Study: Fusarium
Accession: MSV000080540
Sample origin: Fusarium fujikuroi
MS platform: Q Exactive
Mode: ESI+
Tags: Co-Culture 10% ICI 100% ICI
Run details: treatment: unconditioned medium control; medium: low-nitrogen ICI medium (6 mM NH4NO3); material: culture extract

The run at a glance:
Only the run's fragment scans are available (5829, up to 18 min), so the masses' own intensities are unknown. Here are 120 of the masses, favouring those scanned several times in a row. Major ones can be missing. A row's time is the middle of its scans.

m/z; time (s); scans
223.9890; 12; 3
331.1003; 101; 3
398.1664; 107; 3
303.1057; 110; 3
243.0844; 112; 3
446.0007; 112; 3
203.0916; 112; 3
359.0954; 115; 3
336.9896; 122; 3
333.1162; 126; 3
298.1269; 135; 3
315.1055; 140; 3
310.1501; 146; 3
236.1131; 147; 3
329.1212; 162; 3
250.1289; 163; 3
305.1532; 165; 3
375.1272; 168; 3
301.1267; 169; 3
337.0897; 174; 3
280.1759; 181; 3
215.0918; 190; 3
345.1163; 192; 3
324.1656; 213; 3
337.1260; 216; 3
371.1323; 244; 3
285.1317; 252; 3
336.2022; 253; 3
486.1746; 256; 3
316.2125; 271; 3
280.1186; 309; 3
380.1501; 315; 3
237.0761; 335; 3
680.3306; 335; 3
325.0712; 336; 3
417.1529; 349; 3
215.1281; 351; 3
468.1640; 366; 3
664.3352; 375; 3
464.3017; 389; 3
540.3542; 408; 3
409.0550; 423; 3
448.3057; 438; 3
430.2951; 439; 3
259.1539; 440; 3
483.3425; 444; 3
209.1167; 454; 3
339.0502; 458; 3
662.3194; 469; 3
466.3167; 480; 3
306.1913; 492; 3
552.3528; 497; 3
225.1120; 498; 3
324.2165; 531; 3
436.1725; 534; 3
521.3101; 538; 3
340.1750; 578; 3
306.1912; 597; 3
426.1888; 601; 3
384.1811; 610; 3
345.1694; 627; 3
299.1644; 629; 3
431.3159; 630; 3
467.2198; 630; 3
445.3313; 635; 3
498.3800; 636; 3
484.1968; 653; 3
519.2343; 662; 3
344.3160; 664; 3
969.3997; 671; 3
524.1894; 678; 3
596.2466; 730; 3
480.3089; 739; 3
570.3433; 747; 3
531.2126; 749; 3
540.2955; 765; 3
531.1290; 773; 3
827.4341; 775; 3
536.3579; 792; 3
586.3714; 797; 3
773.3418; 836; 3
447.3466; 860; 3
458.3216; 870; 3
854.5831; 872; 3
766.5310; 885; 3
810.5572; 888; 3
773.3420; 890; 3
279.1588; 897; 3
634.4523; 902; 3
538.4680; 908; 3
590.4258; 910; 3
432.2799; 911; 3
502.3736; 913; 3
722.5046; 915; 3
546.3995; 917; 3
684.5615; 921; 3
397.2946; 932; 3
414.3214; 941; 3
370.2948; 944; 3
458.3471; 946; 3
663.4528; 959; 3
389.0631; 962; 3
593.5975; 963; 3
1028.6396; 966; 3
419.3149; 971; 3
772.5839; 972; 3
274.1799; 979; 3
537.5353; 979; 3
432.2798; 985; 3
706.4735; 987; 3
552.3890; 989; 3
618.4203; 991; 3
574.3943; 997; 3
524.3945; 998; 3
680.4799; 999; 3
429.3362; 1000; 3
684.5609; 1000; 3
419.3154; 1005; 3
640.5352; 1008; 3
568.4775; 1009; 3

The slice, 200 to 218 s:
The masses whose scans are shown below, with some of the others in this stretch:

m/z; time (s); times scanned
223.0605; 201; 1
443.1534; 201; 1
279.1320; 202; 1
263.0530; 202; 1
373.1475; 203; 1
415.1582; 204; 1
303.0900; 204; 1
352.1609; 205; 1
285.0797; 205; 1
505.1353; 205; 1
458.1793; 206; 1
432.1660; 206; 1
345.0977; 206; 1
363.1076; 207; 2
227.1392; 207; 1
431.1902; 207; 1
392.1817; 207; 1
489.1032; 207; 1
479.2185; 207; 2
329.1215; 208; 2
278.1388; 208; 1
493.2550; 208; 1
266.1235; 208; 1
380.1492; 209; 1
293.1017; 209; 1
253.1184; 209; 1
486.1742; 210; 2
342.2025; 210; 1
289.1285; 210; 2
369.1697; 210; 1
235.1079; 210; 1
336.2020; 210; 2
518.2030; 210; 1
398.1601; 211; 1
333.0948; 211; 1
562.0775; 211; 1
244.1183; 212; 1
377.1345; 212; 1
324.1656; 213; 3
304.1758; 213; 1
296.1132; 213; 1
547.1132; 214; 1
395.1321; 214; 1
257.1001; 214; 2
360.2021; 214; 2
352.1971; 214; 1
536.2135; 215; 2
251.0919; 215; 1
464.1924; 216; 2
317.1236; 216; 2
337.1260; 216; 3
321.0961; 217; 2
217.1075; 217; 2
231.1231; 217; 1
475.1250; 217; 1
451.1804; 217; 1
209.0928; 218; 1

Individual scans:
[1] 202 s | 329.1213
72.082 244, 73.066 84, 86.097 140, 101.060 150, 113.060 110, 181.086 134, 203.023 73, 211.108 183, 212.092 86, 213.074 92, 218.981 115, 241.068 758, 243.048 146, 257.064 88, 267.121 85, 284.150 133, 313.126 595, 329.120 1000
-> Small ions: 113.060 C6H9O2+, 101.060 C5H9O2+, 86.097 C5H12N+, 73.066 C4H9O+, 72.082 C4H10N+. No formula scored well. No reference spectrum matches.

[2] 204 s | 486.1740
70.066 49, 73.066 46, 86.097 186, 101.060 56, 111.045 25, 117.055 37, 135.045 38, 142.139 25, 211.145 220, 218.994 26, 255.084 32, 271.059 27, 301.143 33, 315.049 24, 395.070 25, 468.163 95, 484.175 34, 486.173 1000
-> Small ions: 117.055 C5H9O3+, 101.060 C5H9O2+, 86.097 C5H12N+, 73.066 C4H9O+, 70.066 C4H8N+. No formula scored well. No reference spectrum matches.

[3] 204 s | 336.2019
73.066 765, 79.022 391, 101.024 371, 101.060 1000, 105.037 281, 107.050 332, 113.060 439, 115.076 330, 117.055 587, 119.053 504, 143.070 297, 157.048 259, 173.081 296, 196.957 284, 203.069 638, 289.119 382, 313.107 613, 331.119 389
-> Small ions: 117.055 C5H9O3+, 113.060 C6H9O2+, 107.050 C7H7O+, 101.060 C5H9O2+, 101.024 C4H5O3+. No formula scored well. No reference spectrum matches.

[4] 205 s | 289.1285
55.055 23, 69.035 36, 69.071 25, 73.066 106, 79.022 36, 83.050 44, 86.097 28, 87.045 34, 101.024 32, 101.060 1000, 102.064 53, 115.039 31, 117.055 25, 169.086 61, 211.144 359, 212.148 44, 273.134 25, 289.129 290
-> Small ions: 101.060 C5H9O2+, 73.066 C4H9O+. No formula scored well. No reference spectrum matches.

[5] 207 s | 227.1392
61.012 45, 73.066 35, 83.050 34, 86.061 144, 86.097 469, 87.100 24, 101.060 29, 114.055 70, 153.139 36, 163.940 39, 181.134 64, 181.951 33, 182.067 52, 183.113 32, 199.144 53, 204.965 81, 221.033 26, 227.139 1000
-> C11H19N2O3+; most likely C11H18N2O3 as [M+H]+. No structure assigned. Confidence 0.98. Likely class: Carboxylic acids and derivatives.

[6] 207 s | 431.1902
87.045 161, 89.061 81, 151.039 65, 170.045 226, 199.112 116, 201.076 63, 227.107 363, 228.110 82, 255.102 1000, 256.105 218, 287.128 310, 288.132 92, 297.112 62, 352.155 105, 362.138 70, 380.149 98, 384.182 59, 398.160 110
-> Small ions: 89.061 C4H9O2+, 87.045 C4H7O2+. No formula scored well. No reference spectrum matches.

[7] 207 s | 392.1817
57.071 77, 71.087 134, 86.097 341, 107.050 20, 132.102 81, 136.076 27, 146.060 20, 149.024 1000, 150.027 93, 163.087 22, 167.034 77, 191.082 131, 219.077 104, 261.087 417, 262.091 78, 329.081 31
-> C19H26N3O6+; most likely C19H25N3O6 as [M+H]+. No structure assigned. Confidence 0.87.

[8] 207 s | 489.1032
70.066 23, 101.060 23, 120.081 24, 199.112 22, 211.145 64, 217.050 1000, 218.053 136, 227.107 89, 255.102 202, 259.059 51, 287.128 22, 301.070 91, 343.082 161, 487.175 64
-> Formula candidates: C15H25N2O14S+ 0.19. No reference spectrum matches.

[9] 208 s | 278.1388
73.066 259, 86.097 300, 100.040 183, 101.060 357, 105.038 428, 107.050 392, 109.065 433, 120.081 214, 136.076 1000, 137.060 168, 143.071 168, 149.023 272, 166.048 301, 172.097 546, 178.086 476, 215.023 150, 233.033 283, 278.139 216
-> C15H20NO4+; most likely C15H19NO4 as [M+H]+. No structure assigned. Confidence 0.83.

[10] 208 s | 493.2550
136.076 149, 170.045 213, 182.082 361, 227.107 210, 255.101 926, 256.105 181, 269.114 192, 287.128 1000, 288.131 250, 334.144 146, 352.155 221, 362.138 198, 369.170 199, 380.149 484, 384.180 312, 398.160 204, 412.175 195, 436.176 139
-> Small ions: 136.076 C8H10NO+. Formula candidates: C25H37N2O8+ 0.15. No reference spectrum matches.

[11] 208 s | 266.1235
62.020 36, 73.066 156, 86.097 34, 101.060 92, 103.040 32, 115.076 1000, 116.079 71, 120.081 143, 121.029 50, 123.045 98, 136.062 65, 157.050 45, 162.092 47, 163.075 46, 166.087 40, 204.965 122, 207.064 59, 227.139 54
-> Tentative composition C10H20NO7+. Confidence 0.53.

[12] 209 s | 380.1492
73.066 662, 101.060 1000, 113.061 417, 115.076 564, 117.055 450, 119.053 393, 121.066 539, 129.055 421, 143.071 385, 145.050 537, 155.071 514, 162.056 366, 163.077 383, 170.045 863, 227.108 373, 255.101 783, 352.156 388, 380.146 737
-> Neutral losses: CO to 352.156. Small ions: 155.071 C8H11O3+, 121.066 C8H9O+, 117.055 C5H9O3+, 115.076 C6H11O2+, 101.060 C5H9O2+. Formula candidates: C14H26N3O7S+ 0.24. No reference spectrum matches.

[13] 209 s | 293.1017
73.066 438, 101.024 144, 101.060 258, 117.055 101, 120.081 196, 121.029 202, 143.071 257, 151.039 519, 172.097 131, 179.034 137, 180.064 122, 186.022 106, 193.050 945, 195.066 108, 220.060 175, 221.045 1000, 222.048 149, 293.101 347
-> Formula C15H16O6 ([M+H]+), rings plus double bonds: 8. No structure assigned.

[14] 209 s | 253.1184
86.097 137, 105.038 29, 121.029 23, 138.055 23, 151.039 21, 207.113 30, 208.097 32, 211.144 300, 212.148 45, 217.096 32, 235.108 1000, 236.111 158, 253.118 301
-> Level 4: C12H16N2O4 | [M+H]+.

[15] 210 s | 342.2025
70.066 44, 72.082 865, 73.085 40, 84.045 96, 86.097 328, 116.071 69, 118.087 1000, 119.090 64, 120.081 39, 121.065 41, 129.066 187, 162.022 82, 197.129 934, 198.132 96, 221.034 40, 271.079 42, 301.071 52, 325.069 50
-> Ion formula C16H28N3O5+; adduct and structure open. Confidence 0.97.

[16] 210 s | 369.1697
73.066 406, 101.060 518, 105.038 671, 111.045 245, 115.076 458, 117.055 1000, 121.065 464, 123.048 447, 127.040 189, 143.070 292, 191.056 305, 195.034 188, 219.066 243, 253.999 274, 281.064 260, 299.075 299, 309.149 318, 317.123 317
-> Neutral losses: C2H4O2 to 309.149. Small ions: 121.065 C8H9O+, 117.055 C5H9O3+, 115.076 C6H11O2+, 101.060 C5H9O2+, 73.066 C4H9O+. No formula scored well. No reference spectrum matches.

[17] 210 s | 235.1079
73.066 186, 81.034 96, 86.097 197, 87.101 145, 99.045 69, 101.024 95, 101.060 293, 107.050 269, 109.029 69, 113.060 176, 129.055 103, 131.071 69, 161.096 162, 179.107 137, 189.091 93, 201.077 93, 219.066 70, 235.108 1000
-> Small ions: 129.055 C6H9O3+, 113.060 C6H9O2+, 107.050 C7H7O+, 101.060 C5H9O2+, 86.097 C5H12N+. Formula candidates: C12H15N2O3+ 0.39. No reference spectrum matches.

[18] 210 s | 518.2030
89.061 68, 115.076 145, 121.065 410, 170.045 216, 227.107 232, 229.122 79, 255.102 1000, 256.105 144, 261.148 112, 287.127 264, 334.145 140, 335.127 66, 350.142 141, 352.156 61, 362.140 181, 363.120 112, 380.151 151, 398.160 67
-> Small ions: 121.065 C8H9O+, 115.076 C6H11O2+, 89.061 C4H9O2+. No formula scored well. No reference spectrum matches.

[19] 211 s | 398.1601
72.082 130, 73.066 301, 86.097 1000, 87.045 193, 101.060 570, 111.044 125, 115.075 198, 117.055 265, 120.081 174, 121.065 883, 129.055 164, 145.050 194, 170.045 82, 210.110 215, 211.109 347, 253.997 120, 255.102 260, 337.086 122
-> The ion is best explained as C22H24NO6+.

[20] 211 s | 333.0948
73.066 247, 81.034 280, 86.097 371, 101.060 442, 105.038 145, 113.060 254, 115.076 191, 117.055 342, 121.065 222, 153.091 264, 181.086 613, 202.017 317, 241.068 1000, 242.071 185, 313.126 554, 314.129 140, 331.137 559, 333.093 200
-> Small ions: 117.055 C5H9O3+, 113.060 C6H9O2+, 101.060 C5H9O2+, 86.097 C5H12N+, 81.034 C5H5O+. No formula scored well. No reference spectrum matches.

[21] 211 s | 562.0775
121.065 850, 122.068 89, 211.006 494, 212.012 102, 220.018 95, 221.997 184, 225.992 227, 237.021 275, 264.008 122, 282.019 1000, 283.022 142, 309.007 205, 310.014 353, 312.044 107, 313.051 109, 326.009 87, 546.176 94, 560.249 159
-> Small ions: 121.065 C8H9O+. No formula scored well. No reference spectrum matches.

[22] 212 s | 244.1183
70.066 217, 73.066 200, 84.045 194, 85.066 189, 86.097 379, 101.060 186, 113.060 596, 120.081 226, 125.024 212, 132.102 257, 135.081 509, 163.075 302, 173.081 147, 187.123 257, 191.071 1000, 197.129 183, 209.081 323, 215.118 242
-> Neutral losses: H2O + NH3 to 209.081. Small ions: 135.081 C9H11O+, 132.102 C6H14NO2+, 120.081 C8H10N+, 113.060 C6H9O2+, 86.097 C5H12N+. Formula candidates: C11H18NO5+ 0.74. The first would be C11H17NO5 as [M+H]+. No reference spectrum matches.

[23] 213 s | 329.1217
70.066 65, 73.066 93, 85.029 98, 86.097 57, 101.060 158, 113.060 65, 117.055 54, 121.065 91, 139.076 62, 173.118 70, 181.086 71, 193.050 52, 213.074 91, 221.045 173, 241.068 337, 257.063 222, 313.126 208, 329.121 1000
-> Small ions: 121.065 C8H9O+, 113.060 C6H9O2+, 101.060 C5H9O2+, 85.029 C4H5O2+, 73.066 C4H9O+. No formula scored well. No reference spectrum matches.

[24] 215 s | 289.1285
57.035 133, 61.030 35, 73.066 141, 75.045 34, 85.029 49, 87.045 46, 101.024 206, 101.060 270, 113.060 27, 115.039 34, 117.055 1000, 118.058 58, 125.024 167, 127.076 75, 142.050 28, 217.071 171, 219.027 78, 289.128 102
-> Small ions: 125.024 C6H5O3+, 117.055 C5H9O3+, 101.060 C5H9O2+, 101.024 C4H5O3+, 73.066 C4H9O+. Formula candidates: C13H21O7+ 0.78. The first would be C13H20O7 as [M+H]+. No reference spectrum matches.

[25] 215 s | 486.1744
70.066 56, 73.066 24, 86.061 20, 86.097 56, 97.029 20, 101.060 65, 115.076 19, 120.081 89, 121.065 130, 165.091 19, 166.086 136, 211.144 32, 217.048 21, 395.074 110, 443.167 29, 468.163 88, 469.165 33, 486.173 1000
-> Small ions: 121.065 C8H9O+, 120.081 C8H10N+, 101.060 C5H9O2+, 86.097 C5H12N+, 70.066 C4H8N+. No formula scored well. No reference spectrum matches.

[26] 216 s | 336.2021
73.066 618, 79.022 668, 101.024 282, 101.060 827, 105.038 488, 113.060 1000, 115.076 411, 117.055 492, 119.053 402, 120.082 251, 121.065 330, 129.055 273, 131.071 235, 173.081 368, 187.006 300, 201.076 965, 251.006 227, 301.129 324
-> Small ions: 117.055 C5H9O3+, 115.076 C6H11O2+, 113.060 C6H9O2+, 101.060 C5H9O2+, 73.066 C4H9O+. No formula scored well. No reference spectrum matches.

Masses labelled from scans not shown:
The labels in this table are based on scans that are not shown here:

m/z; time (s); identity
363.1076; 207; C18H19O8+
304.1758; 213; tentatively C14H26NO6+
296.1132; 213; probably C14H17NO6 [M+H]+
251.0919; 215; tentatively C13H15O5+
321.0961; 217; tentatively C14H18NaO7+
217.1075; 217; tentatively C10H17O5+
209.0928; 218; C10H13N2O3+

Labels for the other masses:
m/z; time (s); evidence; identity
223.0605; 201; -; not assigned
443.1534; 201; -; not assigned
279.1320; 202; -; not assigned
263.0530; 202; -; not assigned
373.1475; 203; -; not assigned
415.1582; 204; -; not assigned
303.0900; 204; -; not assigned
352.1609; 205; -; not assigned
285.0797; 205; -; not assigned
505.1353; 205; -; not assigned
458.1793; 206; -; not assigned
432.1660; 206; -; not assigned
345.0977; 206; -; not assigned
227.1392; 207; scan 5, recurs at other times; probably C11H18N2O3 [M+H]+ (perhaps background, or a peak's tail)
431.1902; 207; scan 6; not assigned
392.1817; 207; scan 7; probably C19H25N3O6 [M+H]+
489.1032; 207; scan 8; not assigned
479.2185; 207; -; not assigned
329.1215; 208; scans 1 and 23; not assigned
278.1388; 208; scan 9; probably C15H19NO4 [M+H]+
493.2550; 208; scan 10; not assigned
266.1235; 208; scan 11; tentatively C10H20NO7+
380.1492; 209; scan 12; not assigned
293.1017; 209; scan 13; probably C15H16O6 [M+H]+
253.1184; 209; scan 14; probably C12H16N2O4 [M+H]+
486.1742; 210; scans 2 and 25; not assigned
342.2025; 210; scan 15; C16H28N3O5+
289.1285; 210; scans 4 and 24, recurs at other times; not assigned (perhaps background, or a peak's tail)
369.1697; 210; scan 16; not assigned
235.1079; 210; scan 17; not assigned
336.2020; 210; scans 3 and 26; not assigned
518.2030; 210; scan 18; not assigned
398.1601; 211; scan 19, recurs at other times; C22H24NO6+ (perhaps background, or a peak's tail)
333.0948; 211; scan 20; not assigned
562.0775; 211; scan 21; not assigned
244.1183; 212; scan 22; not assigned
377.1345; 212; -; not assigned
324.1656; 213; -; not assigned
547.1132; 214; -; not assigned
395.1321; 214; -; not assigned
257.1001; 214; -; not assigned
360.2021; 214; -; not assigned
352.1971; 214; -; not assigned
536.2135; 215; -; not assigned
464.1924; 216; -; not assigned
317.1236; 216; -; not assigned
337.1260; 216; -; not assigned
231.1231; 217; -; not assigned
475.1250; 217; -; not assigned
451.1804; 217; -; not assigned